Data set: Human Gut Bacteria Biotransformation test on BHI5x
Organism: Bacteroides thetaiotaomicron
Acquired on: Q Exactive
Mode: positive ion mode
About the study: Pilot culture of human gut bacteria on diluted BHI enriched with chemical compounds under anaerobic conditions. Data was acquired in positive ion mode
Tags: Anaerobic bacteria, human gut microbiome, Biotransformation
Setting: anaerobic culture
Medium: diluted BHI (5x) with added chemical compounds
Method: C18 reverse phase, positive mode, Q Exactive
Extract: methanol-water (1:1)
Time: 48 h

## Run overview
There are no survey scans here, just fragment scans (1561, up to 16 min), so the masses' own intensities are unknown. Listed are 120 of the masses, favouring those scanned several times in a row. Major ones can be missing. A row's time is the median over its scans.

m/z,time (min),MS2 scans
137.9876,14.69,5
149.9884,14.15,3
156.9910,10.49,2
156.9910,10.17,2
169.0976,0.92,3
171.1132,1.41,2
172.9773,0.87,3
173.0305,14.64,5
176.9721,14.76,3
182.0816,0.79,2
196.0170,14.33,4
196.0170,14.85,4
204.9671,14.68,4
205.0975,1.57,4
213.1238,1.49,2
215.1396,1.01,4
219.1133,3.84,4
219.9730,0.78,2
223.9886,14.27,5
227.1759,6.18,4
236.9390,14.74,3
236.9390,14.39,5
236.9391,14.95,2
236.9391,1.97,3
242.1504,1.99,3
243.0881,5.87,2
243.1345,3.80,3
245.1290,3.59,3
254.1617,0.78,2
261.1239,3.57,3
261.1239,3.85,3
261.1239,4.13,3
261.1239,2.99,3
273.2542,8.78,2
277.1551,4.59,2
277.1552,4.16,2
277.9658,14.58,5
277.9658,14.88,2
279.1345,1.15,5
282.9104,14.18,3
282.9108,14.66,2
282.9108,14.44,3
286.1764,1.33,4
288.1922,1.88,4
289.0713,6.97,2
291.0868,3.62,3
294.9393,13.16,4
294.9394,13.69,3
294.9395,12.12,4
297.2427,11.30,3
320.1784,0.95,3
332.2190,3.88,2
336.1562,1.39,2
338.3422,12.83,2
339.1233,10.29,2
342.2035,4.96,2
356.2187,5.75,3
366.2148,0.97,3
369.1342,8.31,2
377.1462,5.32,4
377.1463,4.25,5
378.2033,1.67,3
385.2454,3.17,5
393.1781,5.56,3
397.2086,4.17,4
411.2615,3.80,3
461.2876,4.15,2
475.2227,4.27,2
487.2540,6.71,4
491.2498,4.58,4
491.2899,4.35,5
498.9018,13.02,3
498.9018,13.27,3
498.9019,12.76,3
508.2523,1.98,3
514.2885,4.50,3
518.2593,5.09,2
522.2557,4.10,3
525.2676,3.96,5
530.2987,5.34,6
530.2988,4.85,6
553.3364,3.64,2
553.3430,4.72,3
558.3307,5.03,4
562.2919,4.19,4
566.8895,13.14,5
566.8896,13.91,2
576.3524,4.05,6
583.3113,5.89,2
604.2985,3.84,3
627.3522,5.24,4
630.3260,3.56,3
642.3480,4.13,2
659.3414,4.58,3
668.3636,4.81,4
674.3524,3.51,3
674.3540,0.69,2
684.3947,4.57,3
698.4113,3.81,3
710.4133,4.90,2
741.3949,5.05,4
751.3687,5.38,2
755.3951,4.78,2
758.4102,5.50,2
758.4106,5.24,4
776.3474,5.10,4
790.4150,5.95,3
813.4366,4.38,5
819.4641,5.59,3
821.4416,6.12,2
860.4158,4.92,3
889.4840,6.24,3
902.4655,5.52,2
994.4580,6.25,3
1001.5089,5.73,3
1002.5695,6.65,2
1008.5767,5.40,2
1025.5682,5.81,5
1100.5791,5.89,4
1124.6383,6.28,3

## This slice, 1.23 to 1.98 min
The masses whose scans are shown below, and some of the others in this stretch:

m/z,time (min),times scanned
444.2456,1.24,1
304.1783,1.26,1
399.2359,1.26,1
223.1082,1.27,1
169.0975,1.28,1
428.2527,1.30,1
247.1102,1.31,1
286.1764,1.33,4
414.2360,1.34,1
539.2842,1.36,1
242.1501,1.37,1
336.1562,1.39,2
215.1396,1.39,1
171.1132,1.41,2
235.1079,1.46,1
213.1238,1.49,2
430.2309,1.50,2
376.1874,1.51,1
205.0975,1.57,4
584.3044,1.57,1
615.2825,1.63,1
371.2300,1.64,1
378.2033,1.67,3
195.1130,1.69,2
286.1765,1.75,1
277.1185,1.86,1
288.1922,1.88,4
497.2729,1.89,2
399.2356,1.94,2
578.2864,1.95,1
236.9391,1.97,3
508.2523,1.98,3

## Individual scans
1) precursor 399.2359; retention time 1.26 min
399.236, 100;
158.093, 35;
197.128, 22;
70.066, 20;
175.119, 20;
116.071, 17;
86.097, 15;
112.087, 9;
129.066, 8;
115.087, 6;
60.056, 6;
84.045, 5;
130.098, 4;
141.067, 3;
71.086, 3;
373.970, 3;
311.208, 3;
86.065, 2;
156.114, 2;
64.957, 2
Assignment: C17H31N6O5+; most likely C17H30N6O5 as [M+H]+. No structure assigned. Confidence 0.96.
Candidates for C17H30N6O5 [M+H]+, with the chance of each: CC(C)CC(NC(=O)C1CCC(=O)N1)C(=O)NC(CCCN=C(N)N)C(=O)O 45%; Pyroglutamylisoleucylarginine, CCC(C)C(NC(=O)C1CCC(=O)N1)C(=O)NC(CCCN=C(N)N)C(=O)O 12%; something else 43%
Peaks: 70.066 C4H8N+; 71.086 C5H11+; 84.045 C4H6NO+; 86.097 C5H12N+; 112.087 C5H10N3+; 115.087 C5H11N2O+; 116.071 C5H10NO2+; 129.066 C5H9N2O2+; 130.098 C5H12N3O+; 141.067 C6H9N2O2+; 156.114 C7H14N3O+; 158.093 C6H12N3O2+; 175.119 C6H15N4O2+; 197.128 C10H17N2O2+; 311.208 C15H27N4O3+ (loss of C2H4N2O2); 399.236 C17H31N6O5+ precursor

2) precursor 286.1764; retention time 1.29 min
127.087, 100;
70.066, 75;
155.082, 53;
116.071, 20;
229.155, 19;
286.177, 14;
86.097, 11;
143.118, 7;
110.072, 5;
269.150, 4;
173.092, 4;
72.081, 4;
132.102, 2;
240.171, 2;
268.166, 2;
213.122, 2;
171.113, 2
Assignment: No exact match. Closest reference: diprotin A, CCC(C)C(N)C(=O)N1CCCC1C(=O)NC(C(=O)O)C(C)CC ([M+H]+ 342.2387), shifted by -56.0626 (-C4H8). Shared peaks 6, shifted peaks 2. Likely C13H23N3O4, observed as [M+H]+. The scaffold is a hypothesis.
Peaks: 70.066 C4H8N+; 72.081 C4H10N+; 86.097 C5H12N+; 116.071 C5H10NO2+ (loss of C8H14N2O2); 127.087 C6H11N2O+ (loss of C7H13NO3); 132.102 C6H14NO2+ (loss of C7H10N2O2); 155.082 C7H11N2O2+ (loss of C6H13NO2); 173.092 C7H13N2O3+ (loss of C6H11NO); 229.155 C11H21N2O3+ (loss of C2H3NO); 286.177 C13H24N3O4+ precursor

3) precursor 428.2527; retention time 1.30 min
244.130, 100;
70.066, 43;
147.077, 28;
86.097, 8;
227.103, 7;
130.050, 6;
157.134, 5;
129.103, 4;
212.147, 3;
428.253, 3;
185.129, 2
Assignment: C19H34N5O6+; most likely C19H33N5O6 as [M+H]+. No structure assigned. Confidence 0.99.
Candidates for C19H33N5O6 [M+H]+, with the chance of each: CCC(C)C(NC(=O)C(C)N)C(=O)N1CCCC1C(=O)NC(CCC(N)=O)C(=O)O (in silico) 10%; CC(C)CC(NC(=O)C(C)N)C(=O)N1CCCC1C(=O)NC(CCC(N)=O)C(=O)O (in silico) 7%; something else 83%
Peaks: 70.066 C4H8N+; 86.097 C5H12N+; 129.103 C6H13N2O+; 130.050 C5H8NO3+; 147.077 C5H11N2O3+; 157.134 C8H17N2O+; 227.103 C10H15N2O4+; 244.130 C10H18N3O4+ (loss of C9H16N2O2); 428.253 C19H34N5O6+ precursor

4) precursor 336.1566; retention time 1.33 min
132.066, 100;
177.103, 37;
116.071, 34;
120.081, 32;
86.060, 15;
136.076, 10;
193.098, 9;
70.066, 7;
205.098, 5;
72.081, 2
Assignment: C16H22N3O5+; most likely C16H21N3O5 as [M+H]+. No structure assigned. Confidence 0.97. Class: Carboxylic acids and derivatives.
Candidates for C16H21N3O5 [M+H]+, with the chance of each: NCC(=O)NC(Cc1ccccc1)C(=O)N1CC(O)CC1C(=O)O (in silico) 13%; NC(Cc1ccccc1)C(=O)NCC(=O)N1CC(O)CC1C(=O)O (in silico) 8%; something else 79%
Peaks: 70.066 C4H8N+; 86.060 C4H8NO+; 116.071 C5H10NO2+; 120.081 C8H10N+; 132.066 C5H10NO3+; 136.076 C8H10NO+; 177.103 C10H13N2O+ (loss of C6H9NO4); 193.098 C10H13N2O2+ (loss of C6H9NO3); 205.098 C11H13N2O2+ (loss of C5H9NO3)

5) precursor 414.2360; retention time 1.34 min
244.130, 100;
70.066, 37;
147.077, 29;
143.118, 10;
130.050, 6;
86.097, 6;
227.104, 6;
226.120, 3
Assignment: C18H32N5O6+; most likely C18H31N5O6 as [M+H]+. No structure assigned. Confidence 1.00.
Candidates for C18H31N5O6 [M+H]+, with the chance of each: CC(C)CC(NC(=O)CN)C(=O)N1CCCC1C(=O)NC(CCC(N)=O)C(=O)O (in silico) 6%; CCC(C)C(NC(=O)CN)C(=O)N1CCCC1C(=O)NC(CCC(N)=O)C(=O)O (in silico) 5%; something else 89%
Peaks: 70.066 C4H8N+; 86.097 C5H12N+; 130.050 C5H8NO3+; 143.118 C7H15N2O+; 147.077 C5H11N2O3+; 227.104 C10H15N2O4+ (loss of C8H17N3O2); 244.130 C10H18N3O4+ (loss of C8H14N2O2)

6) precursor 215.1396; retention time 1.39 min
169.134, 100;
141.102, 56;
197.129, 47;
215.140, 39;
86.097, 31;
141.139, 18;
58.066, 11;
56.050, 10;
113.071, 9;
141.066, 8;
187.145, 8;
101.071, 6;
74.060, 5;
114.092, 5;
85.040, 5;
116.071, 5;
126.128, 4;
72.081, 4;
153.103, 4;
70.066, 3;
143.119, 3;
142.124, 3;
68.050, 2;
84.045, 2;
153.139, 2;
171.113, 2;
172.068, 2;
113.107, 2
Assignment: The ion is C10H19N2O3+. Confidence 1.00.
Peaks: 56.050 C3H6N+ (loss of C7H13NO3); 58.066 C3H8N+ (loss of C7H11NO3); 74.060 C3H8NO+ (loss of C7H11NO2); 85.040 C3H5N2O+ (loss of C7H14O2); 86.097 C5H12N+ (loss of C5H7NO3); 101.071 C4H9N2O+ (loss of C6H10O2); 113.071 C5H9N2O+ (loss of C5H10O2); 114.092 C6H12NO+ (loss of C4H7NO2); 116.071 C5H10NO2+ (loss of C5H9NO); 126.128 C8H16N+ (loss of C2H3NO3); 141.066 C6H9N2O2+ (loss of C4H10O); 141.102 C7H13N2O+ (loss of C3H6O2); 141.139 C8H17N2+ (loss of C2H2O3); 169.134 C9H17N2O+ (loss of CH2O2); 187.145 C9H19N2O2+ (loss of CO); 197.129 C10H17N2O2+ (loss of H2O); 215.140 C10H19N2O3+ precursor

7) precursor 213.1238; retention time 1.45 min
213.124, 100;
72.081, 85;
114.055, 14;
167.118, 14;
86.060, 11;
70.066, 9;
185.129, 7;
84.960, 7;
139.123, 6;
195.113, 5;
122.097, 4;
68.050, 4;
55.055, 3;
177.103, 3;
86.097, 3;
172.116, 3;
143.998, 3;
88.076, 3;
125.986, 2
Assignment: C10H17N2O3+; most likely C10H16N2O3 as [M+H]+. No structure assigned. Confidence 0.97.
Candidates for C10H16N2O3 [M+H]+, with the chance of each: CC(C)C1NC(=O)C2CC(O)CN2C1=O 24%; CC(C)C1NC(=O)C2C(O)CCN2C1=O 9%; CC(C)C1N=C(O)C2CCC(O)N2C1=O (in silico) 5%; something else 62%
Peaks: 55.055 C4H7+ (loss of C6H10N2O3); 68.050 C4H6N+ (loss of C6H11NO3); 70.066 C4H8N+ (loss of C6H9NO3); 72.081 C4H10N+ (loss of C6H7NO3); 86.060 C4H8NO+ (loss of C6H9NO2); 114.055 C5H8NO2+ (loss of C5H9NO); 122.097 C8H12N+ (loss of C2H5NO3); 139.123 C8H15N2+ (loss of C2H2O3); 167.118 C9H15N2O+ (loss of CH2O2); 185.129 C9H17N2O2+ (loss of CO); 195.113 C10H15N2O2+ (loss of H2O); 213.124 C10H17N2O3+ precursor

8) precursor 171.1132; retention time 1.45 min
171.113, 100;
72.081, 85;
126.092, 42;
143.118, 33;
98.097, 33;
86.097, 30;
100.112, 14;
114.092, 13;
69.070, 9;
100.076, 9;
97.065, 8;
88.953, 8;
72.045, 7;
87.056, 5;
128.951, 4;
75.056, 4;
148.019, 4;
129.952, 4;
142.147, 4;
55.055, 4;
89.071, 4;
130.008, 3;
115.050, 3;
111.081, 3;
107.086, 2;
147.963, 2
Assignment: The ion is C8H15N2O2+. Confidence 1.00.
Peaks: 55.055 C4H7+ (loss of C4H8N2O2); 69.070 C5H9+ (loss of C3H6N2O2); 72.045 C3H6NO+ (loss of C5H9NO); 72.081 C4H10N+ (loss of C4H5NO2); 75.056 C2H7N2O+ (loss of C6H8O); 86.097 C5H12N+ (loss of C3H3NO2); 87.056 C3H7N2O+ (loss of C5H8O); 89.071 C3H9N2O+ (loss of C5H6O); 97.065 C6H9O+ (loss of C2H6N2O); 98.097 C6H12N+ (loss of C2H3NO2); 100.076 C5H10NO+ (loss of C3H5NO); 100.112 C6H14N+ (loss of C2HNO2); 114.092 C6H12NO+ (loss of C2H3NO); 126.092 C7H12NO+ (loss of CH3NO); 143.118 C7H15N2O+ (loss of CO); 171.113 C8H15N2O2+ precursor

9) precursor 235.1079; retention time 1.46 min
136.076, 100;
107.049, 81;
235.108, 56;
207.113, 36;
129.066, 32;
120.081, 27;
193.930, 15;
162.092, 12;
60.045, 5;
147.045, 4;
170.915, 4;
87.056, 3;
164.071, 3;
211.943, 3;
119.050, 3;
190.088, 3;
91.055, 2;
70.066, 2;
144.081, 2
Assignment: The ion is C12H15N2O3+. Confidence 1.00. Class: Carboxylic acids and derivatives.
Peaks: 60.045 C2H6NO+ (loss of C10H9NO2); 107.049 C7H7O+ (loss of C5H8N2O2); 120.081 C8H10N+ (loss of C4H5NO3); 129.066 C5H9N2O2+ (loss of C7H6O); 136.076 C8H10NO+ (loss of C4H5NO2); 162.092 C10H12NO+ (loss of C2H3NO2); 207.113 C11H15N2O2+ (loss of CO); 235.108 C12H15N2O3+ precursor

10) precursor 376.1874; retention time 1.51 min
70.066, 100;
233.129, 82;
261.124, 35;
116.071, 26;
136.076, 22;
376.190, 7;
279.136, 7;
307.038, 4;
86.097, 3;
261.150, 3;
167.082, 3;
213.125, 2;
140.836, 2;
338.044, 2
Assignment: C19H26N3O5+; most likely C19H25N3O5 as [M+H]+. No structure assigned. Confidence 0.98.
Candidates for C19H25N3O5 [M+H]+, with the chance of each: Pro-Tyr-Pro, O=C(NC(Cc1ccc(O)cc1)C(=O)N1CCCC1C(=O)O)C1CCCN1 46%; Tyr-Pro-Pro, NC(Cc1ccc(O)cc1)C(=O)N1CCCC1C(=O)N1CCCC1C(=O)O 6%; something else 48%
Peaks: 70.066 C4H8N+; 116.071 C5H10NO2+; 136.076 C8H10NO+; 233.129 C13H17N2O2+ (loss of C6H9NO3); 261.124 C14H17N2O3+ (loss of C5H9NO2); 376.190 C19H26N3O5+ precursor

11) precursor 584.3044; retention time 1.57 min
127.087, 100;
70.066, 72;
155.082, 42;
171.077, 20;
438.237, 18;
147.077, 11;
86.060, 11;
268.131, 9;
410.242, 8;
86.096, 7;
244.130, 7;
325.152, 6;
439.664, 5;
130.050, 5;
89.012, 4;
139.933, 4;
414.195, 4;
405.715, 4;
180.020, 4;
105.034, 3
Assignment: C25H42N7O9+; most likely C25H41N7O9 as [M+H]+. No structure assigned. Confidence 0.98.
Candidates for C25H41N7O9 [M+H]+, with the chance of each: CC(C)CC(NC(=O)CNC(=O)C1CC(O)CN1C(=O)C1CCCN1C(=O)CN)C(=O)NC(CCC(N)=O)C(=O)O (in silico) 8%; CCC(C)C(NC(=O)CNC(=O)C1CC(O)CN1C(=O)C1CCCN1C(=O)CN)C(=O)NC(CCC(N)=O)C(=O)O (in silico) 4%; something else 88%
Peaks: 70.066 C4H8N+; 86.060 C4H8NO+; 86.096 C5H12N+; 127.087 C6H11N2O+; 130.050 C5H8NO3+; 147.077 C5H11N2O3+; 155.082 C7H11N2O2+; 171.077 C7H11N2O3+; 244.130 C10H18N3O4+; 410.242 C19H32N5O5+ (loss of C6H10N2O4); 438.237 C22H34N2O7+•

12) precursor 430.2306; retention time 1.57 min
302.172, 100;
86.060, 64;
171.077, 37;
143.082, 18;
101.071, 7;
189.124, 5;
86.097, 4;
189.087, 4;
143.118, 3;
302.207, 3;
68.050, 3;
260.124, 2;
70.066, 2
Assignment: C18H32N5O7+; most likely C18H31N5O7 as [M+H]+. No structure assigned. Confidence 0.99.
Peaks: 86.060 C4H8NO+; 86.097 C5H12N+; 101.071 C4H9N2O+; 143.082 C6H11N2O2+; 171.077 C7H11N2O3+; 189.087 C7H13N2O4+; 189.124 C8H17N2O3+; 302.172 C13H24N3O5+ (loss of C5H8N2O2)

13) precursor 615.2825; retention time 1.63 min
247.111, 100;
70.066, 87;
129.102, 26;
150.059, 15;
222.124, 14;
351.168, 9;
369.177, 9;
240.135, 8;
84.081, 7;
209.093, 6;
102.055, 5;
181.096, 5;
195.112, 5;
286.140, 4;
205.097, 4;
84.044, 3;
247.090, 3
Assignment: C26H43N6O9S+; most likely C26H42N6O9S as [M+H]+. No structure assigned. Confidence 0.97.
Candidates for C26H42N6O9S [M+H]+, with the chance of each: CSCCC(NC(=O)C1CCCN1C(=O)C(CCC(=O)O)NC(=O)C(CCCCN)NC(=O)C1CCC(=O)N1)C(=O)O (in silico) 21%; something else 79%
Peaks: 70.066 C4H8N+; 84.081 C5H10N+; 102.055 C4H8NO2+; 129.102 C6H13N2O+; 150.059 C5H12NO2S+; 209.093 C10H13N2O3+; 222.124 C11H16N3O2+; 240.135 C11H18N3O3+; 286.140 C12H20N3O5+

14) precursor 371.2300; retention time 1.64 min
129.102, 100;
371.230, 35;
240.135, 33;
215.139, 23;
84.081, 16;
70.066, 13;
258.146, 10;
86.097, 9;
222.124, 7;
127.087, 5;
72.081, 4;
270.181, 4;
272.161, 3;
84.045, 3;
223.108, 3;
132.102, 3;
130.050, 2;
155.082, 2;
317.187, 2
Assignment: The ion is C17H31N4O5+. Confidence 0.98.
Peaks: 70.066 C4H8N+; 72.081 C4H10N+; 84.081 C5H10N+; 86.097 C5H12N+; 127.087 C6H11N2O+; 129.102 C6H13N2O+; 215.139 C10H19N2O3+ (loss of C7H12N2O2); 222.124 C11H16N3O2+ (loss of C6H15NO3); 240.135 C11H18N3O3+ (loss of C6H13NO2); 258.146 C11H20N3O4+ (loss of C6H11NO); 371.230 C17H31N4O5+ precursor

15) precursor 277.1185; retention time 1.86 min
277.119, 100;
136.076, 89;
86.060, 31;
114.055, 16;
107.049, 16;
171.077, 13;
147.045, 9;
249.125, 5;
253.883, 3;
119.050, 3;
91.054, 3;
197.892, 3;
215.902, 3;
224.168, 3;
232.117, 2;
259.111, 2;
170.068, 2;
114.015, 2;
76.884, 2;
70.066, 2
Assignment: The ion is C14H17N2O4+. Confidence 1.00. Class: Carboxylic acids and derivatives.
Peaks: 86.060 C4H8NO+ (loss of C10H9NO3); 107.049 C7H7O+ (loss of C7H10N2O3); 114.055 C5H8NO2+ (loss of C9H9NO2); 136.076 C8H10NO+ (loss of C6H7NO3); 147.045 C9H7O2+ (loss of C5H10N2O2); 171.077 C7H11N2O3+ (loss of C7H6O); 277.119 C14H17N2O4+ precursor

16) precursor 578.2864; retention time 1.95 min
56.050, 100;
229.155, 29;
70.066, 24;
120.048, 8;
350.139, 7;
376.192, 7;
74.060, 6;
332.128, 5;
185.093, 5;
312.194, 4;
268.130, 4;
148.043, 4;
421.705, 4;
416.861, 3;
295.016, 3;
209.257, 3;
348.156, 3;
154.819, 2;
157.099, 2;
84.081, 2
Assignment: C24H44N5O9S+; most likely C24H43N5O9S as [M+H]+. No structure assigned. Confidence 0.98.
Candidates for C24H43N5O9S [M+H]+, with the chance of each: CC(C)CC(NC(=O)C1CCCN1C(=O)C(CCS(C)=O)NC(=O)C(NC(=O)C(N)C(C)O)C(C)O)C(=O)O (in silico) 10%; CCC(C)C(NC(=O)C1CCCN1C(=O)C(CCS(C)=O)NC(=O)C(NC(=O)C(N)C(C)O)C(C)O)C(=O)O (in silico) 3%; something else 87%
Peaks: 56.050 C3H6N+; 70.066 C4H8N+; 74.060 C3H8NO+; 120.048 C4H10NOS+; 185.093 C8H13N2O3+; 229.155 C11H21N2O3+; 332.128 C13H22N3O5S+; 350.139 C13H24N3O6S+

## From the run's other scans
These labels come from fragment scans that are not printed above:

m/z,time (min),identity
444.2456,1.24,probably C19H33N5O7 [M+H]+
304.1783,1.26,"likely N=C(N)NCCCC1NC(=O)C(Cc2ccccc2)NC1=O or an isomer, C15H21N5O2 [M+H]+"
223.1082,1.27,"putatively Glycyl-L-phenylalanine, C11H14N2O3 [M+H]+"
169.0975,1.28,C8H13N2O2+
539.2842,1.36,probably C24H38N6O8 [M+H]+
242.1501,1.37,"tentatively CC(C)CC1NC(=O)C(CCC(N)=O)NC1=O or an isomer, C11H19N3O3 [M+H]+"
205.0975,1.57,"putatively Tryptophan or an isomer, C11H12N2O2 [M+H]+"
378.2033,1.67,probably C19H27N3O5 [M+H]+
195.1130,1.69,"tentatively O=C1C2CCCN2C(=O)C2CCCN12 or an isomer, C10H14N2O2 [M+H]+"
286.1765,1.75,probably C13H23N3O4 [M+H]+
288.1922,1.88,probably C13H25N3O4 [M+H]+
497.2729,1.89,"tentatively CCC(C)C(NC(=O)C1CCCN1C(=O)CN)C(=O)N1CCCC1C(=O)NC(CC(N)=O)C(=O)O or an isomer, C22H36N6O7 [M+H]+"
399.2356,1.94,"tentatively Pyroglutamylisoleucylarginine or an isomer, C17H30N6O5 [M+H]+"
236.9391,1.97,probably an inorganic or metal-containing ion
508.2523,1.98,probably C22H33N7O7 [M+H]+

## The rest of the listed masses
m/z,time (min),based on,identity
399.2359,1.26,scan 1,probably C17H30N6O5 [M+H]+
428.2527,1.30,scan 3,probably C19H33N5O6 [M+H]+
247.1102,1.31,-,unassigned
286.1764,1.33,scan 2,probably C13H23N3O4 [M+H]+
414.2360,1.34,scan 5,probably C18H31N5O6 [M+H]+
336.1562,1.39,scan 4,probably C16H21N3O5 [M+H]+
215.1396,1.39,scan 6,C10H19N2O3+
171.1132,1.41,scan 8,C8H15N2O2+
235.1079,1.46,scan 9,C12H15N2O3+
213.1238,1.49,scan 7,probably C10H16N2O3 [M+H]+
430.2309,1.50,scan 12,probably C18H31N5O7 [M+H]+
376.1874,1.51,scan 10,probably C19H25N3O5 [M+H]+
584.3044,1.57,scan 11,probably C25H41N7O9 [M+H]+
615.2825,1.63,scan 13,probably C26H42N6O9S [M+H]+
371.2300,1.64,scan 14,C17H31N4O5+
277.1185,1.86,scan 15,C14H17N2O4+
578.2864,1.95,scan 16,probably C24H43N5O9S [M+H]+